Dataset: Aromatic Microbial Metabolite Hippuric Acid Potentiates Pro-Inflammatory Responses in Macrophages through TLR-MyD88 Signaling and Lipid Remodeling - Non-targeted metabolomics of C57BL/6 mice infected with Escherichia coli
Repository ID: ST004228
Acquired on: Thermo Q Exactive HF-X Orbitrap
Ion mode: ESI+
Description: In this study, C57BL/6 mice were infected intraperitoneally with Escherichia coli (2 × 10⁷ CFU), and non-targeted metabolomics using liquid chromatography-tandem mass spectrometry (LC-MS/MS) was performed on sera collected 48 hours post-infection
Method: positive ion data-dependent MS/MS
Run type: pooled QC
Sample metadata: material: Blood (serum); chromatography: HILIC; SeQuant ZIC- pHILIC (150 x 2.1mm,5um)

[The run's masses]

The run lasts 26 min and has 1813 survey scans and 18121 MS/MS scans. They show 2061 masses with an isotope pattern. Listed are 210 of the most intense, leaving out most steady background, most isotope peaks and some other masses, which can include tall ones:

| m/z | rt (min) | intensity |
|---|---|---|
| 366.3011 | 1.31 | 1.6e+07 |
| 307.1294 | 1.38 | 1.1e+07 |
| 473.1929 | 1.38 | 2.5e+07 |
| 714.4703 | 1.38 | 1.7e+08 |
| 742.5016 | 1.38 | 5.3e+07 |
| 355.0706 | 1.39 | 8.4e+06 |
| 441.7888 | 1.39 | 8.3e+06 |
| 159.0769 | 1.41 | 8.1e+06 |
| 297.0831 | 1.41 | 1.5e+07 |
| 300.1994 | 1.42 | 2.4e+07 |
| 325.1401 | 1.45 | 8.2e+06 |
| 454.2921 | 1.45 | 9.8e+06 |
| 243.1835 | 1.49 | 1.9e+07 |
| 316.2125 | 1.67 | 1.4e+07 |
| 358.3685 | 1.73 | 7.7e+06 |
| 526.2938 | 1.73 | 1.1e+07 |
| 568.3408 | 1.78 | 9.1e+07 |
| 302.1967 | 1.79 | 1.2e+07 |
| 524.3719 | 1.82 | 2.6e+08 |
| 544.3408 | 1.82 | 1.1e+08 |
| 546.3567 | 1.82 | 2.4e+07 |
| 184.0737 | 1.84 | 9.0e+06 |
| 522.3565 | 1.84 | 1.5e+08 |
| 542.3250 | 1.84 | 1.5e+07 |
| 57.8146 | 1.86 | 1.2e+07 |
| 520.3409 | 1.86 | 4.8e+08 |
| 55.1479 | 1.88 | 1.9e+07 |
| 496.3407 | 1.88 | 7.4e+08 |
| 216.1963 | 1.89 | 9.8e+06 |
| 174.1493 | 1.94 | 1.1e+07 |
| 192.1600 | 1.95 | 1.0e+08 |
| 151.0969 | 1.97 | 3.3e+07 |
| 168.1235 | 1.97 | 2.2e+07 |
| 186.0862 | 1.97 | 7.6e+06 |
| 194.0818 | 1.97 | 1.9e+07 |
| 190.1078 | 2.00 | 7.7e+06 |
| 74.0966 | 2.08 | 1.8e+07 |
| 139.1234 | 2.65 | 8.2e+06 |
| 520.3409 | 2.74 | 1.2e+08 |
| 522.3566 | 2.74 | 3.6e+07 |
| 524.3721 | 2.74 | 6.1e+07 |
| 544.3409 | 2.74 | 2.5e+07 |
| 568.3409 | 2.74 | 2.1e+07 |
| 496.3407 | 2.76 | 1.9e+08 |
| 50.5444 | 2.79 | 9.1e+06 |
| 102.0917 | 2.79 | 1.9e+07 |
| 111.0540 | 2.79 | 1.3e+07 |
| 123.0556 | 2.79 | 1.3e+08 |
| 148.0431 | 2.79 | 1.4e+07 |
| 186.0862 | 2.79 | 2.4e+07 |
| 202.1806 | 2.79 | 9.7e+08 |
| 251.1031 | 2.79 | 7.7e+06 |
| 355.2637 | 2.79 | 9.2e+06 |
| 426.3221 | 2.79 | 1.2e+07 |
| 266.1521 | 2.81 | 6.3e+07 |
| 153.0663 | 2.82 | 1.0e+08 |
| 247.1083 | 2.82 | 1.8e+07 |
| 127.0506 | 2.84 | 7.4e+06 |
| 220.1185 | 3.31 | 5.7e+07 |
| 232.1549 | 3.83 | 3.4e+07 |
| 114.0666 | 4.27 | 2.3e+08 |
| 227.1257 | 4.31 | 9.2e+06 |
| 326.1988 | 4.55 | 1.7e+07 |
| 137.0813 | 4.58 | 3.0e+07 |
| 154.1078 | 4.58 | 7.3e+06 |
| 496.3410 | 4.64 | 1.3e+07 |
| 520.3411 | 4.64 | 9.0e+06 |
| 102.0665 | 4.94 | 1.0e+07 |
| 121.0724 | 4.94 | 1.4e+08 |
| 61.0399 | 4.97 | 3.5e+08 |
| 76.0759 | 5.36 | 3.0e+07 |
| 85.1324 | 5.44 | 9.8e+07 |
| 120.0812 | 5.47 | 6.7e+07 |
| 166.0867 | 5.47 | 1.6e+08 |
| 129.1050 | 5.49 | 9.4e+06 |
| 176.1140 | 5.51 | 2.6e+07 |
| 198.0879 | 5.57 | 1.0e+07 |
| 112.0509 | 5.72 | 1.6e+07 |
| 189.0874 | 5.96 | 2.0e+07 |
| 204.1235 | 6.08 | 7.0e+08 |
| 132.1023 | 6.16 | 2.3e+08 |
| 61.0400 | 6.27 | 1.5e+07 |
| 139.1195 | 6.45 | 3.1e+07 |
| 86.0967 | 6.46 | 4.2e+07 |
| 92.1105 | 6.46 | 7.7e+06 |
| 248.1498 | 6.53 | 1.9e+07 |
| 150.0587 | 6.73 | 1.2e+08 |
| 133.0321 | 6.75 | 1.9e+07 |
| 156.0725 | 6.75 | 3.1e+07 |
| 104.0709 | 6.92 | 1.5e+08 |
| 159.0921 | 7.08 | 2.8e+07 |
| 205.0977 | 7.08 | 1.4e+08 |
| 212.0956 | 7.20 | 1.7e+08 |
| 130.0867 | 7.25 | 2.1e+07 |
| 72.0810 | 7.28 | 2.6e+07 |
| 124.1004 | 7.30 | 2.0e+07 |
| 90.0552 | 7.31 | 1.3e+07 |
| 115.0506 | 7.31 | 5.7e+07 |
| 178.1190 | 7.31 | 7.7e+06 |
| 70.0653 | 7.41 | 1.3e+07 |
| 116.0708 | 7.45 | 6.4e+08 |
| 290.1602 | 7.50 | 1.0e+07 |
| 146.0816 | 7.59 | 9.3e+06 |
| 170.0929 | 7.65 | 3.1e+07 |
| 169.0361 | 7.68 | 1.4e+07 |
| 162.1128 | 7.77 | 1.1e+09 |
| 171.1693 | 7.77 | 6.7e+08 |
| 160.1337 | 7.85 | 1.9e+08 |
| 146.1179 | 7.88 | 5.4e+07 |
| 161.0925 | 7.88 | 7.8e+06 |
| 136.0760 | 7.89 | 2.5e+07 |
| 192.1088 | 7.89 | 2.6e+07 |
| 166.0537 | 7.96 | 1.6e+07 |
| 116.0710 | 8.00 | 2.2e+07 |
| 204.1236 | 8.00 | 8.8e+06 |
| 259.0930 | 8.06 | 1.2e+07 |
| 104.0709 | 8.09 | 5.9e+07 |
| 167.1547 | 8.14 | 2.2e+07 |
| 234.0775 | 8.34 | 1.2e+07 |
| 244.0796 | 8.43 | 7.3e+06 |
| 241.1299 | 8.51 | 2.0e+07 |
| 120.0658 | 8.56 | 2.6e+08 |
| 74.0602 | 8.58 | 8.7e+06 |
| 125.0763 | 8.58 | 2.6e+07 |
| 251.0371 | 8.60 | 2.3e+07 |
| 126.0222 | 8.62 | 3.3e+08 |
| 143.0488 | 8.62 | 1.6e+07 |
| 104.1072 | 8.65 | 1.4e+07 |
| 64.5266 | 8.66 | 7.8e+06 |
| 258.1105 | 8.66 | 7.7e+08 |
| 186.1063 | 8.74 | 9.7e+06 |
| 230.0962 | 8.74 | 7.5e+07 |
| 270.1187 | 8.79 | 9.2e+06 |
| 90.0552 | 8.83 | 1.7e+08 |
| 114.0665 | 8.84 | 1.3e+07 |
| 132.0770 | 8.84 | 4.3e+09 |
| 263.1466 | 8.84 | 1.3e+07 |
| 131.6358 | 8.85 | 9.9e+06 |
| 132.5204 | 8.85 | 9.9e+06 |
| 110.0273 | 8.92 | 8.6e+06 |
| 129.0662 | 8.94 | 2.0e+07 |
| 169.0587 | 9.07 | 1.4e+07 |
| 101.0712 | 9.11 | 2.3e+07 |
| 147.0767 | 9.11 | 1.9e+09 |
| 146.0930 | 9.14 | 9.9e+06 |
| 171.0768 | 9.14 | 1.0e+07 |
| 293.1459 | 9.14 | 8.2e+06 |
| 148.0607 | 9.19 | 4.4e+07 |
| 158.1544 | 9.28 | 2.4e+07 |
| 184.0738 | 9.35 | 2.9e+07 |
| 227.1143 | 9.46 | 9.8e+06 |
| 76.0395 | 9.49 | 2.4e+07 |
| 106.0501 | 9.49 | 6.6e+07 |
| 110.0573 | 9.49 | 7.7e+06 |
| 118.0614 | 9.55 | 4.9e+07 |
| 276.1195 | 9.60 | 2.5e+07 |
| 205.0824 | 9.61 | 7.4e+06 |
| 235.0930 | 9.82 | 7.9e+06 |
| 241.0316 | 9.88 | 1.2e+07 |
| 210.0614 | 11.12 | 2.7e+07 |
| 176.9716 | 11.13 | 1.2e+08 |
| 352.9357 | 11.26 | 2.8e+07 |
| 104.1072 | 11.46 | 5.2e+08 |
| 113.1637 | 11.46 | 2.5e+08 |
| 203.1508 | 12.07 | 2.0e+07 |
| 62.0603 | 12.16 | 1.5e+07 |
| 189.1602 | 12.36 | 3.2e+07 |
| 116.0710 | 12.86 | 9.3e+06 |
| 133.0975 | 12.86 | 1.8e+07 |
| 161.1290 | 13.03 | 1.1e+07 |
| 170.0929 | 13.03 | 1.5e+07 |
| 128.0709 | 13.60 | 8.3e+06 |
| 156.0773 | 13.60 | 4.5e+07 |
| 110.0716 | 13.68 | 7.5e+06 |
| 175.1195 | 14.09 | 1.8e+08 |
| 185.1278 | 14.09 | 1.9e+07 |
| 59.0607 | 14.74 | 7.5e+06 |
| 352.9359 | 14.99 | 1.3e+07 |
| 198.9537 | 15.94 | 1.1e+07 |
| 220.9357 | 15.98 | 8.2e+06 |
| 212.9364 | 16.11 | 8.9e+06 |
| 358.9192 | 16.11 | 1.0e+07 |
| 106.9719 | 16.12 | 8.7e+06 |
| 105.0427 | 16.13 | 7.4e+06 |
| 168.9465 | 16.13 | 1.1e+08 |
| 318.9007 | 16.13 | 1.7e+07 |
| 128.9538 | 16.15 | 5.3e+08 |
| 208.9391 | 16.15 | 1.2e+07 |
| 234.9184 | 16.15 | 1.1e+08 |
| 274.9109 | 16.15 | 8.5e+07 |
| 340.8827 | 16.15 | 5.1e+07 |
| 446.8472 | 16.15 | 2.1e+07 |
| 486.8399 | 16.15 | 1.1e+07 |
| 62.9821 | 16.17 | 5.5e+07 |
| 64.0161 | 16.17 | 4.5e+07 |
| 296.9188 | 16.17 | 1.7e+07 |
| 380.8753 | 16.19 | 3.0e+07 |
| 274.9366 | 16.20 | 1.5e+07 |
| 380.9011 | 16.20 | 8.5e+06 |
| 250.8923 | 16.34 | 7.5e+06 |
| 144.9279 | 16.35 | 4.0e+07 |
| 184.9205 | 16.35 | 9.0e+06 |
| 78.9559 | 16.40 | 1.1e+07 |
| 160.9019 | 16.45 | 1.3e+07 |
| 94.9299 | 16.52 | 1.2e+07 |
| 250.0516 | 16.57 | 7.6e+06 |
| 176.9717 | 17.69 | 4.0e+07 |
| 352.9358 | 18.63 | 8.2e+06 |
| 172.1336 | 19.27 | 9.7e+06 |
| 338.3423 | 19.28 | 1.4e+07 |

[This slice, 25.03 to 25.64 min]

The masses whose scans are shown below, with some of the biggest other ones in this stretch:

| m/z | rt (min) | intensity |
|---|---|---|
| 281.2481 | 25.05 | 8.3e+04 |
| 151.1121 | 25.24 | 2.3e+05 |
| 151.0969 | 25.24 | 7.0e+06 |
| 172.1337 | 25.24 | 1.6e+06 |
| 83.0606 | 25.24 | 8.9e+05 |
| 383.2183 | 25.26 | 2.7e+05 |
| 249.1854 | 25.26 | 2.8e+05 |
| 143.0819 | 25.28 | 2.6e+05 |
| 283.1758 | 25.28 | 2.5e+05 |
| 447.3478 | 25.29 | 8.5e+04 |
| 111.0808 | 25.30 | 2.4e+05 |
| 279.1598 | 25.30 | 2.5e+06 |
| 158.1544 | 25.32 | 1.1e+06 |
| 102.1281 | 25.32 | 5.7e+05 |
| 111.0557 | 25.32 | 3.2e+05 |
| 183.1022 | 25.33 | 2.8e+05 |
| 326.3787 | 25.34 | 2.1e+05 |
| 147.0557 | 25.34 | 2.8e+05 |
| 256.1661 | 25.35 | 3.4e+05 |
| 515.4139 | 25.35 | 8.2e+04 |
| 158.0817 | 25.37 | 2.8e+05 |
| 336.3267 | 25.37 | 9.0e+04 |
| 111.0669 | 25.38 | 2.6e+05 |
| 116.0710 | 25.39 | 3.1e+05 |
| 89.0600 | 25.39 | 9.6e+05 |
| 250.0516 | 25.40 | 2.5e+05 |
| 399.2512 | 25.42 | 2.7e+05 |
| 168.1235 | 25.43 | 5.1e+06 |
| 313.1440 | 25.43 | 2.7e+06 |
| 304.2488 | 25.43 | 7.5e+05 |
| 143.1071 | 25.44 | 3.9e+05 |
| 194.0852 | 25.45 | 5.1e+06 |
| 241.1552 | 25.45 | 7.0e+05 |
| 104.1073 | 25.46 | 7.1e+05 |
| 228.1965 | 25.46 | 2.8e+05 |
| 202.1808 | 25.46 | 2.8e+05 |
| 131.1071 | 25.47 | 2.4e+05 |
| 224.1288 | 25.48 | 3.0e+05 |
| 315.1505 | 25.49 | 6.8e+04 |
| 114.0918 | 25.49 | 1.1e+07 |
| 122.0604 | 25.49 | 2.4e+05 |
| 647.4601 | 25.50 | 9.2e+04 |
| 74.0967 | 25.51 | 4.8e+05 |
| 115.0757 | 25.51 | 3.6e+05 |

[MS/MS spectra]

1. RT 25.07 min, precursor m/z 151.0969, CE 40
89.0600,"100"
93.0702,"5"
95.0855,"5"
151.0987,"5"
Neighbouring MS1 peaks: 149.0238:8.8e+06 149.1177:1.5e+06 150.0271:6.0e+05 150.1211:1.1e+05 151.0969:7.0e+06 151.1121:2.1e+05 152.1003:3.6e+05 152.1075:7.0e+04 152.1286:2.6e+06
Tentatively Triethylene glycol, OCCOCCOCCO or a related isomer (C6H14O4, [M+H]+). (p = 0.51).
Chance of each structure for C6H14O4 [M+H]+:
46% Triethylene glycol, OCCOCCOCCO
54% none of these

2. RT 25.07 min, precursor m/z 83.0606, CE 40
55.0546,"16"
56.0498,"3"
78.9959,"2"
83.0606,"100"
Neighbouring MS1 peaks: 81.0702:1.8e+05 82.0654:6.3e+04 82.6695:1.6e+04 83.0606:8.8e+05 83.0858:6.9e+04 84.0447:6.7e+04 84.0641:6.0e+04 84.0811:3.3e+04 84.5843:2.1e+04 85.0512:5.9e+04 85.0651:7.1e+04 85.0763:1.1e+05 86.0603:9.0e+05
Ion C4H7N2+, likely [M+H]+ of C4H6N2; structure open.

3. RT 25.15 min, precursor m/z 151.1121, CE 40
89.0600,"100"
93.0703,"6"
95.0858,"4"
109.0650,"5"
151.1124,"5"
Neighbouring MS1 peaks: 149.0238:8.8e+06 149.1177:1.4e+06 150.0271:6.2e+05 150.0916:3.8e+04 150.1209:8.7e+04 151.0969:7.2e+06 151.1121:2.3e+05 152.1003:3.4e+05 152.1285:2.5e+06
Assigned product ions: 109.0650 C7H9O+, 95.0858 C7H11+, 93.0703 C7H9+. Ion formula C10H15O+; adduct and structure open. Much of the strong signal is not assigned to this ion. The spectrum may be mixed.

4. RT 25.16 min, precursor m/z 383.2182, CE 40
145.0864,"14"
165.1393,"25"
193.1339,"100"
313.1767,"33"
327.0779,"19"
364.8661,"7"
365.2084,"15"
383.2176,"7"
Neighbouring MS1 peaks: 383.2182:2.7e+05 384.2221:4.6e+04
C19H31N2O6+ fits the precursor's mass; [M+H]+ of C19H30N2O6. Structure not assigned.

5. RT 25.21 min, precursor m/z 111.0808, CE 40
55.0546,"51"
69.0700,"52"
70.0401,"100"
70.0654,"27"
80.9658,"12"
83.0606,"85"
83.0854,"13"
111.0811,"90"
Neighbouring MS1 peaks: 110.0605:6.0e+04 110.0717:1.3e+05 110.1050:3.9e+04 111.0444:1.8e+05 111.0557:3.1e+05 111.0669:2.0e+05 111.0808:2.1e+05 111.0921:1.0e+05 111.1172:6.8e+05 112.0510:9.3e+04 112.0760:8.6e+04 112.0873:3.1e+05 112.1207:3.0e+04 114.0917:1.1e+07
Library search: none. No confident formula. Losses from the precursor: C2H2O to 69.0700. By mass alone: 83.0606 C4H7N2+, 70.0654 C4H8N+, 70.0401 C2H4N3+, 69.0700 C5H9+, 55.0546 C4H7+. Possible markers: 70.0654 (proline immonium). The spectrum may be mixed.

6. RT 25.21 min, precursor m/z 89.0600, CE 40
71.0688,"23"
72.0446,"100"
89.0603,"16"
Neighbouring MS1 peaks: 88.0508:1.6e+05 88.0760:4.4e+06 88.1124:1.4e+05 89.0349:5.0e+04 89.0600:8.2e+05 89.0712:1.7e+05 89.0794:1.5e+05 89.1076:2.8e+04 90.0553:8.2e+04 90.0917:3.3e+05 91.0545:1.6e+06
Best ion formula, uncertain: C4H9O2+.

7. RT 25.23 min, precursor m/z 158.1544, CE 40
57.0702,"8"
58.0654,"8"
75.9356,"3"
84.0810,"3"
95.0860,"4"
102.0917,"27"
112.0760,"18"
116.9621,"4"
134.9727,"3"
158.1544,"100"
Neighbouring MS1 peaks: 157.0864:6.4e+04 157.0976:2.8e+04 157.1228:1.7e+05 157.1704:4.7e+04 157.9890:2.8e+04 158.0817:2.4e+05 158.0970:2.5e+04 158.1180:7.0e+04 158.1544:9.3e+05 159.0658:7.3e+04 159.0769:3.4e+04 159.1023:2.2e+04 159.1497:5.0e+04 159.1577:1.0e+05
Ion formula C9H20NO+; adduct and structure open. (p = 0.92)

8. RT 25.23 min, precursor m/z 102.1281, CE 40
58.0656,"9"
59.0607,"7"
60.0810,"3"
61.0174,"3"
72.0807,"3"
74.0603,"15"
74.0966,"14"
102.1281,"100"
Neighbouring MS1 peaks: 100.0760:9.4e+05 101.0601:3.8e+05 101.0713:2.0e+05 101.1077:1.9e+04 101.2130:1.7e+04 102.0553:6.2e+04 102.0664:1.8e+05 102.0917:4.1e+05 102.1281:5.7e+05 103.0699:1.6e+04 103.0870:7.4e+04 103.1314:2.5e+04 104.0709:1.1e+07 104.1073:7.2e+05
Ion C6H16N+, likely [M+H]+ of C6H15N; structure open. (p = 0.93) Likely class: Organonitrogen compounds. The spectrum may be mixed.
Chance of each structure for C6H15N [M+H]+:
39% Triethylamine, CCN(CC)CC
5% hexylamine, CCCCCCN
56% none of these

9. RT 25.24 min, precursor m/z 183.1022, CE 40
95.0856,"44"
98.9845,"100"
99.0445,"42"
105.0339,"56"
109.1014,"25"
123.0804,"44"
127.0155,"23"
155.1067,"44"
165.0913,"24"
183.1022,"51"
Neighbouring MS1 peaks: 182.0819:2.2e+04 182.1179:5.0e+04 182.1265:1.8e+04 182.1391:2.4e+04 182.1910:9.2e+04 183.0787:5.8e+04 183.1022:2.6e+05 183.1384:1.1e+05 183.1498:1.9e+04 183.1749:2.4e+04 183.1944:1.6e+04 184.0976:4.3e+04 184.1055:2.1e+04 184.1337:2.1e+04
Ion formula C10H15O3+; adduct and structure open. (p = 1.00)

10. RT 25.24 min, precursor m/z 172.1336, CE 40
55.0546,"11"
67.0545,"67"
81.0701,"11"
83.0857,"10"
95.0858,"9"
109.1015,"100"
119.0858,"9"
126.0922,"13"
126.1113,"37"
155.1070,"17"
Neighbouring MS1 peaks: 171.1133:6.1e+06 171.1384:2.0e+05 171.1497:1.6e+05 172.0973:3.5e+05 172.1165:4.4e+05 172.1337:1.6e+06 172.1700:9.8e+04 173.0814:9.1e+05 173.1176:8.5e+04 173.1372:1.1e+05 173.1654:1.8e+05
Fragment formulas: 109.1015 C8H13+, 67.0545 C5H7+. Ion formula C9H18NO2+; adduct and structure open. (p = 1.00)

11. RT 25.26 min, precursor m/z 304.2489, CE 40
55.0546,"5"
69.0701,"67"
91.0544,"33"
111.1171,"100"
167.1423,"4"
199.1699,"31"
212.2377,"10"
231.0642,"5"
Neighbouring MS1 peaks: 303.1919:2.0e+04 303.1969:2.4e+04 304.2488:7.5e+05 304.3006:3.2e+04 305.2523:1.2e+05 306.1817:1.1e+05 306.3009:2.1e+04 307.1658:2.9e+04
Fragments: 199.1699 C12H23O2+, 111.1171 C8H15+, 91.0544 C7H7+, 69.0701 C5H9+. Ion formula C16H34NO4+; adduct and structure open. (p = 1.00)

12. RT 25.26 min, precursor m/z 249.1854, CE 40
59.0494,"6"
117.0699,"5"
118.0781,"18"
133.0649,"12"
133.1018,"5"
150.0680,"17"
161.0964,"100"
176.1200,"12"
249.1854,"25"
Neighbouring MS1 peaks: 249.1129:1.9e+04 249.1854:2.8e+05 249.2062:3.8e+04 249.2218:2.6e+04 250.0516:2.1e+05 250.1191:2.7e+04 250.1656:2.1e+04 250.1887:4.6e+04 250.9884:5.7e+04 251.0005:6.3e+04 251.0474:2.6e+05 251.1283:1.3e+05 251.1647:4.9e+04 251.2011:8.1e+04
Fragments: 161.0964 C11H13O+, 133.1018 C10H13+, 133.0649 C9H9O+, 117.0699 C9H9+, 59.0494 C3H7O+. Ion formula C16H25O2+; adduct and structure open. (p = 0.98)

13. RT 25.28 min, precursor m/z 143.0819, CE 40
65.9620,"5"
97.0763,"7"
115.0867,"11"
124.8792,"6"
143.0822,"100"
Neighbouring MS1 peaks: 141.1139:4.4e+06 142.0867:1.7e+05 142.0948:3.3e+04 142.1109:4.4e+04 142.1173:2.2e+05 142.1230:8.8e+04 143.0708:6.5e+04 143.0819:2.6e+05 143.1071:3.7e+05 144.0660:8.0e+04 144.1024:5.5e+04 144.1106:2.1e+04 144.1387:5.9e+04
Assigned ions: 115.0867 C5H11N2O+, 97.0763 C5H9N2+. Ion formula C6H11N2O2+; adduct and structure open. (p = 0.99).
Chance of each structure for C6H10N2O2 [M+H]+:
28% Cyclo(-Ala-Ala), CC1NC(=O)C(C)NC1=O
4% 2-(3-oxopiperazin-1-yl)acetaldehyde, O=CCN1CCNC(=O)C1
68% none of these

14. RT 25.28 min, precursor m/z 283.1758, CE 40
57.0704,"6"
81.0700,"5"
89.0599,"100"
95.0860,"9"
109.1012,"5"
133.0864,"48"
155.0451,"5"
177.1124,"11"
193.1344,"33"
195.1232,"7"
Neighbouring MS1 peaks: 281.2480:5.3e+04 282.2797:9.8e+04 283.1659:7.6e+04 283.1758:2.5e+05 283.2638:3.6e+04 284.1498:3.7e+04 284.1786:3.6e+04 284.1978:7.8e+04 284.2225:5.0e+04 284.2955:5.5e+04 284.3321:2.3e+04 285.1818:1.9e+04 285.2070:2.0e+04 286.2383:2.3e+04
Ion formula C12H27O7+; adduct and structure open. (p = 1.00) Likely class: Organooxygen compounds.

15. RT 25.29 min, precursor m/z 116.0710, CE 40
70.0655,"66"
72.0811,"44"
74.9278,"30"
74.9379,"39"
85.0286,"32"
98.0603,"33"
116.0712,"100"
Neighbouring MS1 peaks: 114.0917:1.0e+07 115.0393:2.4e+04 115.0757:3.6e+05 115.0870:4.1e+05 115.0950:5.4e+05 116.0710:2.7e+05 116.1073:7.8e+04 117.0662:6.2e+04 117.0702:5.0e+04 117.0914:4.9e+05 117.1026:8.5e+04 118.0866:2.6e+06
Fragments: 98.0603 C5H8NO+, 85.0286 C4H5O2+, 72.0811 C4H10N+, 70.0655 C4H8N+. Ion formula C5H10NO2+; adduct and structure open. (p = 0.99)

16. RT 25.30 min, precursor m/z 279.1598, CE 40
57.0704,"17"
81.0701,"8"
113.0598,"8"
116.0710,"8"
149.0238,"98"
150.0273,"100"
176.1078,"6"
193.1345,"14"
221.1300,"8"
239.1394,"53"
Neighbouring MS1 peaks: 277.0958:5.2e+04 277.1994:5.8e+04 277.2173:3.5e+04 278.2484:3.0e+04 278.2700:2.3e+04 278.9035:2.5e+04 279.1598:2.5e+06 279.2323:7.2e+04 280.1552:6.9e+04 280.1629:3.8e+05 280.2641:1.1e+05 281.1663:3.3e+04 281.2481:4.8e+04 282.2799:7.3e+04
Peaks explained: 149.0238 C8H5O3+, 113.0598 C6H9O2+, 81.0701 C6H9+, 57.0704 C4H9+. Ion formula C16H23O4+; adduct and structure open. Much of the strong signal is not assigned to this ion.

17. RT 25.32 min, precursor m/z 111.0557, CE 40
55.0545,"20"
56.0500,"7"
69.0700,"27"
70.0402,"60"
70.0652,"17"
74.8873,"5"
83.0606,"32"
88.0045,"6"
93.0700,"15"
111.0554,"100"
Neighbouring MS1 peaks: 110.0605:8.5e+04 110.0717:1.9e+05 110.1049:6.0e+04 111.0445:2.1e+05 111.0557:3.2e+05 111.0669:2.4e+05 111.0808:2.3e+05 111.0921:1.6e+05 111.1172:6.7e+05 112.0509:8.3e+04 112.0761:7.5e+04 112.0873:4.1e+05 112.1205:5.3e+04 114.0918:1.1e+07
Ion C5H7N2O+, likely [M+H]+ of C5H6N2O; structure open. The spectrum may be mixed.

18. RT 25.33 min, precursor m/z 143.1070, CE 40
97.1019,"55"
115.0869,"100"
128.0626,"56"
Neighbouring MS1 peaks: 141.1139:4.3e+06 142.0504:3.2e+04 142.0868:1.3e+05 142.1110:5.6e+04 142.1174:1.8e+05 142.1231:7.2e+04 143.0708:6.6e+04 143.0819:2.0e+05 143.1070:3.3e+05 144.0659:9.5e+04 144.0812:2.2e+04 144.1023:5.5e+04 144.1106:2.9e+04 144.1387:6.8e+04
Ion formula C8H15O2+; adduct and structure open.

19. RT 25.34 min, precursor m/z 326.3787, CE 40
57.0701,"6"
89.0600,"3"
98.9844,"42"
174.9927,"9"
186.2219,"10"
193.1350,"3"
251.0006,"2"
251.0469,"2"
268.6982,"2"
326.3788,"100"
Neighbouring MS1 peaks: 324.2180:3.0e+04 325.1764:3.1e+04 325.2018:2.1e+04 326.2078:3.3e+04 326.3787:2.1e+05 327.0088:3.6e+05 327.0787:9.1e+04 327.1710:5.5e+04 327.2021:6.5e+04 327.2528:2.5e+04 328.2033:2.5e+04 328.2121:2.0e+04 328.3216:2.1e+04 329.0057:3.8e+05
Ion formula C22H48N+; adduct and structure open.

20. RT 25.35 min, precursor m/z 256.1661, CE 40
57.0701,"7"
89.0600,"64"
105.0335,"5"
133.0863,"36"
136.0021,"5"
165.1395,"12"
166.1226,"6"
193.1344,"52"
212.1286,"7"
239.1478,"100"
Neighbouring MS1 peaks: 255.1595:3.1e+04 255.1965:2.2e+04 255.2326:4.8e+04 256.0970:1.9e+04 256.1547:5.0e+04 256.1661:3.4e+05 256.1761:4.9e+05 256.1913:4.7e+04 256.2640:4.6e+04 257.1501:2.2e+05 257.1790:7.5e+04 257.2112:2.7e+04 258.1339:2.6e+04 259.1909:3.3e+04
Best ion formula, uncertain: C12H22N3O3+. Another ion of the same compound would help confirm this. (p = 0.67) The spectrum may be mixed.

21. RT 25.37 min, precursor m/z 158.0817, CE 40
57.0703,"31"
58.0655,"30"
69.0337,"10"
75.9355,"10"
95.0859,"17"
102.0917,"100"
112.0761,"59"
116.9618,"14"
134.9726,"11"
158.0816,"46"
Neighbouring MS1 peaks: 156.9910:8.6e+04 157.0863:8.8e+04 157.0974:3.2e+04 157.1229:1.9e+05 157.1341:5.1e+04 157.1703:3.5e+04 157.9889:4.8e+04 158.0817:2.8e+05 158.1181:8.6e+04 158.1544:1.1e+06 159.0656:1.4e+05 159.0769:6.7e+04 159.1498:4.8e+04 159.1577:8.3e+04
Fragments: 112.0761 C6H10NO+, 102.0917 C5H12NO+, 69.0337 C4H5O+, 58.0655 C3H8N+, 57.0703 C4H9+. Ion C7H12NO3+, likely [M+H]+ of C7H11NO3; structure open. (p = 0.78) The spectrum may be mixed.

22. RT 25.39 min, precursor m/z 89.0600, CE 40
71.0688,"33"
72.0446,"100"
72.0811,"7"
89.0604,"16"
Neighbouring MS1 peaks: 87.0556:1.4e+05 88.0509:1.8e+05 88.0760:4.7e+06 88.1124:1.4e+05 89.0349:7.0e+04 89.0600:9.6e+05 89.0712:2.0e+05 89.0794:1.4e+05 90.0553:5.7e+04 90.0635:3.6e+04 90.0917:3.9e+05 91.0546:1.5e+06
Best ion formula, uncertain: C4H9O2+. Possibly formed in the source.

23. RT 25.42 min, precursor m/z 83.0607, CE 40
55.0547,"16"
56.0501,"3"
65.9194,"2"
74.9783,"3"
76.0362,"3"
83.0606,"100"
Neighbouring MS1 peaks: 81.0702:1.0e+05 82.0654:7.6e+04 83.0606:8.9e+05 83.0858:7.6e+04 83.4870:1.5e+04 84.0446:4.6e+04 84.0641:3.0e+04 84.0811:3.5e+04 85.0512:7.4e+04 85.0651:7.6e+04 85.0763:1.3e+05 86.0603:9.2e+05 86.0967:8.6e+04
Ion C4H7N2+, likely [M+H]+ of C4H6N2; structure open.

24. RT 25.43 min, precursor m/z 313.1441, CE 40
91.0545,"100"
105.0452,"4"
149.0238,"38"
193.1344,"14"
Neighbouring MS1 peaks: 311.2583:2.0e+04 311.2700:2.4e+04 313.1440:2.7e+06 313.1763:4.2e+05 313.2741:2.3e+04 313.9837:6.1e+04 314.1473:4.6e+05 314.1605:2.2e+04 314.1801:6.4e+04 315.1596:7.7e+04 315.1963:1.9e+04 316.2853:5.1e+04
Best ion formula, uncertain: C19H21O4+. Another ion of the same compound would help confirm this. (p = 0.75)

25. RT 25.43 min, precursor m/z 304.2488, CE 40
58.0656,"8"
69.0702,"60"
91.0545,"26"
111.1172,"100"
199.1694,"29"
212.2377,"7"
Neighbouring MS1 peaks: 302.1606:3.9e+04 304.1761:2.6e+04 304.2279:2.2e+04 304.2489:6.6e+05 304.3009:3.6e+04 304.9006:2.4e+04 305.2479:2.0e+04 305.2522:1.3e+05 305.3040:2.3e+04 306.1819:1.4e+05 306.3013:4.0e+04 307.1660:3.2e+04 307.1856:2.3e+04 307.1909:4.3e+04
Ion formula C16H34NO4+; adduct and structure open. (p = 1.00) Likely class: Carboxylic acids and derivatives.

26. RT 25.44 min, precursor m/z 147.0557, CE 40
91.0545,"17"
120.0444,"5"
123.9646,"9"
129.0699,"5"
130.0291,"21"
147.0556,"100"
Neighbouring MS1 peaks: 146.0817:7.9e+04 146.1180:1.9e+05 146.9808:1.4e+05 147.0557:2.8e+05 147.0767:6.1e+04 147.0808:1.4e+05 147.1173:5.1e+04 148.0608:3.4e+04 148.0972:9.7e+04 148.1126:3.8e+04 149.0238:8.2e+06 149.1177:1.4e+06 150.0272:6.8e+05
Fragment formulas: 120.0444 C7H6NO+, 91.0545 C7H7+. Ion C8H7N2O+, likely [M+H]+ of C8H6N2O; structure open. (p = 0.85) The spectrum may be mixed.
Chance of each structure for C8H6N2O [M+H]+:
15% 3-aminoisoindol-1-one, NC1=NC(=O)c2ccccc21
8% 2-benzofuran-1,3-diimine, N=C1OC(=N)c2ccccc21
5% 2H-phthalazin-1-one, O=c1[nH]ncc2ccccc12
5% 4-quinazolinol, Oc1ncnc2ccccc12
67% none of these

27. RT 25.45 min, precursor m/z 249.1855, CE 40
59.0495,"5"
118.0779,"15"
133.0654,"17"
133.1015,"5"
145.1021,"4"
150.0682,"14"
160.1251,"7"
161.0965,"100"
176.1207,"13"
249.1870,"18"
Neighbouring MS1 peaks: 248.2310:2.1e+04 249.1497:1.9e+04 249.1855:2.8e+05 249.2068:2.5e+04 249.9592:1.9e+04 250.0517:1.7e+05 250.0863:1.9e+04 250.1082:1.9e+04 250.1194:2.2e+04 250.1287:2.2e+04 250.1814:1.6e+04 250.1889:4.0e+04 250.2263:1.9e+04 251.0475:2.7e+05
Fragments: 161.0965 C11H13O+, 133.0654 C9H9O+. Ion formula C16H25O2+; adduct and structure open. (p = 0.98)

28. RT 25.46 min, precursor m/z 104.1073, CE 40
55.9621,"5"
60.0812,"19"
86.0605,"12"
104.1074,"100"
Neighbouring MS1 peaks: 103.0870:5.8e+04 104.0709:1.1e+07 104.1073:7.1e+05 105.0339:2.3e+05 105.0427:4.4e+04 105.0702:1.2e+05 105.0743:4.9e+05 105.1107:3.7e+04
Ion formula C5H14NO+; adduct and structure open. (p = 0.92)

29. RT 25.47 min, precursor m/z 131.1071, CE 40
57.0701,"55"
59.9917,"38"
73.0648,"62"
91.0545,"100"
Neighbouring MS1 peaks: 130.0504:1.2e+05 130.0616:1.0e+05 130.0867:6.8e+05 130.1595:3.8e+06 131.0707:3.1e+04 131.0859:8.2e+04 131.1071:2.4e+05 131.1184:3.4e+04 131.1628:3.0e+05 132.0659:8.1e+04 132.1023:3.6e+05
Ion C7H15O2+, likely [M+H]+ of C7H14O2; structure open. The spectrum may be mixed.

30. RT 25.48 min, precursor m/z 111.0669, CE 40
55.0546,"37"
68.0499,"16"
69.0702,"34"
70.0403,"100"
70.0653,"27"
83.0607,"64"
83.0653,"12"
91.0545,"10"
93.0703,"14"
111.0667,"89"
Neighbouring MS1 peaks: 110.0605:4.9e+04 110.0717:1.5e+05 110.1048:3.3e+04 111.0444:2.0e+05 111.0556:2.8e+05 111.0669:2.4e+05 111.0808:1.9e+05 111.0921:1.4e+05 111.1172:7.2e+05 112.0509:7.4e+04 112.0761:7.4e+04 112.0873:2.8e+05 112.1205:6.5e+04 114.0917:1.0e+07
Ion formula C4H7N4+; adduct and structure open. The spectrum may be mixed.

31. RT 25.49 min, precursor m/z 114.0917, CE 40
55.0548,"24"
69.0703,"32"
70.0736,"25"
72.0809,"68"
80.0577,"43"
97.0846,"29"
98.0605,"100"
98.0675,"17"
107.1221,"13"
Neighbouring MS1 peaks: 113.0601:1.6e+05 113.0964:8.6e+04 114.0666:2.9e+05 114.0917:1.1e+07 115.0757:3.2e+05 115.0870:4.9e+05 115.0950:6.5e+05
Assigned ions: 98.0605 C5H8NO+, 72.0809 C4H10N+, 69.0703 C5H9+, 55.0548 C4H7+. Ion C6H12NO+, likely [M+H]+ of C6H11NO; structure open. (p = 0.99).
Chance of each structure:
29% Caprolactam, OC1=NCCCCC1 as [M+H]+
7% beta-Homovaline, CC(C)C(N)CC(=O)O as [M+H-H2O]+
64% none of these

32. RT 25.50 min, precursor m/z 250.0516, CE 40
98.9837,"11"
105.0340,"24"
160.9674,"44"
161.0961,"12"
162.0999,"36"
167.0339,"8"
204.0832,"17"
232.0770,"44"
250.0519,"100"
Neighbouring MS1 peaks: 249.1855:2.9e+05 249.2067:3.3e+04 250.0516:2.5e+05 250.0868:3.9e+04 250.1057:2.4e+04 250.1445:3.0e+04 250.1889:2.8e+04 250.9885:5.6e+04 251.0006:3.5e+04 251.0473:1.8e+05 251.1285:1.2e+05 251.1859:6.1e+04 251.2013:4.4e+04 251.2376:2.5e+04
Best ion formula, uncertain: C7H17KNO4S+. Another ion of the same compound would help confirm this.

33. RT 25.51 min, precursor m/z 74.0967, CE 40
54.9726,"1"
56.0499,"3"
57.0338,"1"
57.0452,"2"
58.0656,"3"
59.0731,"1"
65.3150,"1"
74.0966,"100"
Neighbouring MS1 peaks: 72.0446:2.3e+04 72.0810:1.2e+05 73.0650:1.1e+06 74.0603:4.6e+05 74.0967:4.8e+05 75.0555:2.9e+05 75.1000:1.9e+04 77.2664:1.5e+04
Ion C4H12N+, likely [M+H]+ of C4H11N; structure open. The spectrum may be mixed.

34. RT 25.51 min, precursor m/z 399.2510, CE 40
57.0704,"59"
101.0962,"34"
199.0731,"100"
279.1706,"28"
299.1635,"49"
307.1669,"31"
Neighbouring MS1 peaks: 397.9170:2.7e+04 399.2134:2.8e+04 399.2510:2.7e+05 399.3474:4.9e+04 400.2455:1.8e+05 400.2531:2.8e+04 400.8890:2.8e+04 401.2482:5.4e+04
Fragment formulas: 299.1635 C12H28O6P+, 199.0731 C6H16O5P+, 57.0704 C4H9+. Tri(butoxyethyl)phosphate, CCCCOCCOP(=O)(OCCOCCCC)OCCOCCCC or a close isomer (C18H39O7P, [M+H]+). (p = 0.91).
Chance of each structure for C18H39O7P [M+H]+:
41% Tri(butoxyethyl)phosphate, CCCCOCCOP(=O)(OCCOCCCC)OCCOCCCC
4% tris[2-(2-methylpropoxy)ethyl] phosphate, CC(C)COCCOP(=O)(OCCOCC(C)C)OCCOCC(C)C
55% none of these

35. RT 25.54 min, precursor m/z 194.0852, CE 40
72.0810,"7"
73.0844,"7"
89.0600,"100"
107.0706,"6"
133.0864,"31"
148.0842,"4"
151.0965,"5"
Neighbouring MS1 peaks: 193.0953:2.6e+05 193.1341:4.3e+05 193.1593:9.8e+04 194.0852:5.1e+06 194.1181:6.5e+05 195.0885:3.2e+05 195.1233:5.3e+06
Ion formula C7H16NO3S+; adduct and structure open. (p = 0.90)

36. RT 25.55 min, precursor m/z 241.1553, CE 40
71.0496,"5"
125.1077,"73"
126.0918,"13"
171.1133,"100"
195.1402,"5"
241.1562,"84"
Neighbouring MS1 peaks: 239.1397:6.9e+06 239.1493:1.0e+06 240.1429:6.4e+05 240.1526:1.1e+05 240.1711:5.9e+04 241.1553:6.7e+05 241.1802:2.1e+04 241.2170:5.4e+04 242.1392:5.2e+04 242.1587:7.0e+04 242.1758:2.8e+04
Ion formula C12H21N2O3+; adduct and structure open. (p = 0.91)

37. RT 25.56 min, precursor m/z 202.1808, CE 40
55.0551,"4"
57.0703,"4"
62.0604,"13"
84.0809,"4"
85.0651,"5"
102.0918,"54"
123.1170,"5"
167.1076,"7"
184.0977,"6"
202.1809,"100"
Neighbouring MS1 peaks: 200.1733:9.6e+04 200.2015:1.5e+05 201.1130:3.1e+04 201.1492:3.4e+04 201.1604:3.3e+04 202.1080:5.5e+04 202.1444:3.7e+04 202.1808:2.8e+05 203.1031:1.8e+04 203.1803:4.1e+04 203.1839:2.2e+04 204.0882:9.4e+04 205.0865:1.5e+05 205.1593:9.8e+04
C11H23NO2, seen as [M+H]+. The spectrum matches 4-Hydroxy-1-(2-hydroxyethyl)-2,2,6,6-tetramethylpiperidine, C1(C)(C)CC(O)CC(C)(C)N1CCO (MSI level 2).

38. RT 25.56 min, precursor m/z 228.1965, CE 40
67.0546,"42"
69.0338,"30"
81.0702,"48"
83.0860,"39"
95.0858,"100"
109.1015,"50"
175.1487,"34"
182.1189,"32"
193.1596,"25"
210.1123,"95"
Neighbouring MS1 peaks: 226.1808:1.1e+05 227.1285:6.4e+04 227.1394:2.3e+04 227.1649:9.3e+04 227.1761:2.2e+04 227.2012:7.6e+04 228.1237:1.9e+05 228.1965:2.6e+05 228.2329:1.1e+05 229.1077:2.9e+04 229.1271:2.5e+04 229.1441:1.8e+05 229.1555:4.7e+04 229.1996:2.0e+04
Ion formula C13H26NO2+; adduct and structure open. (p = 1.00).
Chance of each structure for C13H25NO2 [M+H]+:
12% 13-aminotridec-8-enoic acid, NCCCCC=CCCCCCCC(=O)O
88% none of these

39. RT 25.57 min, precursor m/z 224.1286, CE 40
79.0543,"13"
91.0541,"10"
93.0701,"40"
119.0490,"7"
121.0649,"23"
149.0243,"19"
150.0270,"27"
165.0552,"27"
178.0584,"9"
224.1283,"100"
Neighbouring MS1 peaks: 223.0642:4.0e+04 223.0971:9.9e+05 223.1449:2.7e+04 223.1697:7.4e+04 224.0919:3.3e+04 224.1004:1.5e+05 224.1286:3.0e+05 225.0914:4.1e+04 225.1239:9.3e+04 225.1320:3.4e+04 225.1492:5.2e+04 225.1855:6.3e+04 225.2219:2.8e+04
Ion formula C12H18NO3+; adduct and structure open. (p = 1.00).
Chance of each structure for C12H18NO3 [M]+:
10% tyrosine betaine, C[N+](C)(C)C(Cc1ccc(O)cc1)C(=O)O
5% C[N+](C)(C)CC(OC(=O)O)c1ccccc1 (in silico)
85% none of these

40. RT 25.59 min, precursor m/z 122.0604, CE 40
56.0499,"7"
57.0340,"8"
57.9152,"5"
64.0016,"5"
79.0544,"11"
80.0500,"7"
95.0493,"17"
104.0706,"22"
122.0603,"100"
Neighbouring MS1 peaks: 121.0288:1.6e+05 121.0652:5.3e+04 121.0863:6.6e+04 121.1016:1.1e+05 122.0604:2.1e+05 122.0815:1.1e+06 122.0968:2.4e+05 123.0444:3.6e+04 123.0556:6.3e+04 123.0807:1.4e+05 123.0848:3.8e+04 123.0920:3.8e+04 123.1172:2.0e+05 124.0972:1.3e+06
Ion C7H8NO+, likely [M+H]+ of C7H7NO; structure open. (p = 0.83) The spectrum may be mixed.
Chance of each structure:
18% Benzamide, NC(=O)c1ccccc1 as [M+H]+
6% 4-[amino(hydroxy)methyl]phenol, NC(O)c1ccc(O)cc1 as [M+H-H2O]+
76% none of these

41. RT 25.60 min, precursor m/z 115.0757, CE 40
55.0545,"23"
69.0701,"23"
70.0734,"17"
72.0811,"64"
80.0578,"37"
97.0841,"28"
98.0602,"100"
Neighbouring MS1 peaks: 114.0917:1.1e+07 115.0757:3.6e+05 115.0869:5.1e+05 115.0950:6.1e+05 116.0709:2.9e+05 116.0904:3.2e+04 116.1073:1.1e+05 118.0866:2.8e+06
Ion C6H11O2+, likely [M+H]+ of C6H10O2; structure open. The spectrum may be mixed.

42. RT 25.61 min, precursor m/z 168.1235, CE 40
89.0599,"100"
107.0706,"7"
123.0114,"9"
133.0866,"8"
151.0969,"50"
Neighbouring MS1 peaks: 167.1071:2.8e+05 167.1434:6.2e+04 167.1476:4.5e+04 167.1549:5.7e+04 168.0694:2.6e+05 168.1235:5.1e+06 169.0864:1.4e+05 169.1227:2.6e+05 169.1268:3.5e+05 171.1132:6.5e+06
Tentatively Triethylene glycol, OCCOCCOCCO or a related isomer (C6H14O4, [M+NH4]+). (p = 0.52).
Chance of each structure for C6H14O4 [M+NH4]+:
49% Triethylene glycol, OCCOCCOCCO
51% none of these

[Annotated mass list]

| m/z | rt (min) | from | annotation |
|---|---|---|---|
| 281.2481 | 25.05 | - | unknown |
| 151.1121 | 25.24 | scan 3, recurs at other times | probably C10H15O+ (the spectrum may be mixed) (perhaps background, or a peak's tail) |
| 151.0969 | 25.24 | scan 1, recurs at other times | tentatively Triethylene glycol or an isomer, C6H14O4 [M+H]+, usually a lab contaminant (perhaps background, or a peak's tail) |
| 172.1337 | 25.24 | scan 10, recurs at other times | C9H18NO2+ (perhaps background, or a peak's tail) |
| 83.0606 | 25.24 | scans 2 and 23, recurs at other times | probably C4H6N2 [M+H]+ (perhaps background, or a peak's tail) |
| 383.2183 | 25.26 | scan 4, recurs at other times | probably C19H30N2O6 [M+H]+ (perhaps background, or a peak's tail) |
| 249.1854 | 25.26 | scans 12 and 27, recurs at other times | C16H25O2+ (perhaps background, or a peak's tail) |
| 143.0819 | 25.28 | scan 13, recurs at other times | C6H11N2O2+ (perhaps background, or a peak's tail) |
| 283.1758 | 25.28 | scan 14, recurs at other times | C12H27O7+ (perhaps background, or a peak's tail) |
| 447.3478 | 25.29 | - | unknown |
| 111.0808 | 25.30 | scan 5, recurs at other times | unknown (perhaps background, or a peak's tail) |
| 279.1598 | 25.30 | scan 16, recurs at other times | probably C16H23O4+ (the spectrum may be mixed) (perhaps background, or a peak's tail) |
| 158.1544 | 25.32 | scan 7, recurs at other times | C9H20NO+ (perhaps background, or a peak's tail) |
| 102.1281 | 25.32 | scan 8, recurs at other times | probably C6H15N [M+H]+ (the spectrum may be mixed) (perhaps background, or a peak's tail) |
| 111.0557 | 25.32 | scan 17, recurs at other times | probably C5H6N2O [M+H]+ (the spectrum may be mixed) (perhaps background, or a peak's tail) |
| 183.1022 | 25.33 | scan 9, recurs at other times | C10H15O3+ (perhaps background, or a peak's tail) |
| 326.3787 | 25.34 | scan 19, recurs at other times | probably C22H48N+ (perhaps background, or a peak's tail) |
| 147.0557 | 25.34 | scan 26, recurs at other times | probably C8H6N2O [M+H]+ (the spectrum may be mixed) (perhaps background, or a peak's tail) |
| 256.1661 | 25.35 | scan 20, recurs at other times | tentatively C12H22N3O3+ (the spectrum may be mixed) (perhaps background, or a peak's tail) |
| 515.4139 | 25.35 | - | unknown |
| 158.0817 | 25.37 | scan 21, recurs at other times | probably C7H11NO3 [M+H]+ (the spectrum may be mixed) (perhaps background, or a peak's tail) |
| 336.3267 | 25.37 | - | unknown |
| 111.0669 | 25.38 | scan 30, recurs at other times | probably C4H7N4+ (the spectrum may be mixed) (perhaps background, or a peak's tail) |
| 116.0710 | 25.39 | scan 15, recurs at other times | C5H10NO2+ (perhaps background, or a peak's tail) |
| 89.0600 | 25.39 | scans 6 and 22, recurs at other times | tentatively C4H9O2+ (perhaps background, or a peak's tail) |
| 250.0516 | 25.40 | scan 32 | tentatively C7H17KNO4S+ |
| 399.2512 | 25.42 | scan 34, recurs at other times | Tri(butoxyethyl)phosphate or an isomer, C18H39O7P [M+H]+, usually a lab contaminant (perhaps background, or a peak's tail) |
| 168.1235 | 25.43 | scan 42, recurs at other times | tentatively Triethylene glycol or an isomer, C6H14O4 [M+NH4]+, usually a lab contaminant (perhaps background, or a peak's tail) |
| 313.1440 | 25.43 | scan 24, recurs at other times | tentatively C19H21O4+ (perhaps background, or a peak's tail) |
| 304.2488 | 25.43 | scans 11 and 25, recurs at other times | C16H34NO4+ (perhaps background, or a peak's tail) |
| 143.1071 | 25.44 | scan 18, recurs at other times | probably C8H15O2+ (perhaps background, or a peak's tail) |
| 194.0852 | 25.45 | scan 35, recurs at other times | C7H16NO3S+ (perhaps background, or a peak's tail) |
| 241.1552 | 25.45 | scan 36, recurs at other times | C12H21N2O3+ (perhaps background, or a peak's tail) |
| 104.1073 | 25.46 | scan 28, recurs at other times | C5H14NO+ (perhaps background, or a peak's tail) |
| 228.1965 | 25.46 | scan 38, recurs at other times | C13H26NO2+ (perhaps background, or a peak's tail) |
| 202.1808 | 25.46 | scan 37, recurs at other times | putatively 4-Hydroxy-1-(2-hydroxyethyl)-2,2,6,6-tetramethylpiperidine, C11H23NO2 [M+H]+, usually a lab contaminant (perhaps background, or a peak's tail) |
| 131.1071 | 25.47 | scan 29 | probably C7H14O2 [M+H]+ (the spectrum may be mixed) |
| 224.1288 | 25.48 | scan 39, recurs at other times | C12H18NO3+ (perhaps background, or a peak's tail) |
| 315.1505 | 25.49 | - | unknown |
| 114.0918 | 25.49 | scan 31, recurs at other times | probably C6H11NO [M+H]+ (perhaps background, or a peak's tail) |
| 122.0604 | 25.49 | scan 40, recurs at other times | probably C7H7NO [M+H]+ (the spectrum may be mixed) (perhaps background, or a peak's tail) |
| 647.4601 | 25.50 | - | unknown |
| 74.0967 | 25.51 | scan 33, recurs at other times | probably C4H11N [M+H]+ (the spectrum may be mixed) (perhaps background, or a peak's tail) |
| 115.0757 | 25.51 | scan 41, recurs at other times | probably C6H10O2 [M+H]+ (the spectrum may be mixed) (perhaps background, or a peak's tail) |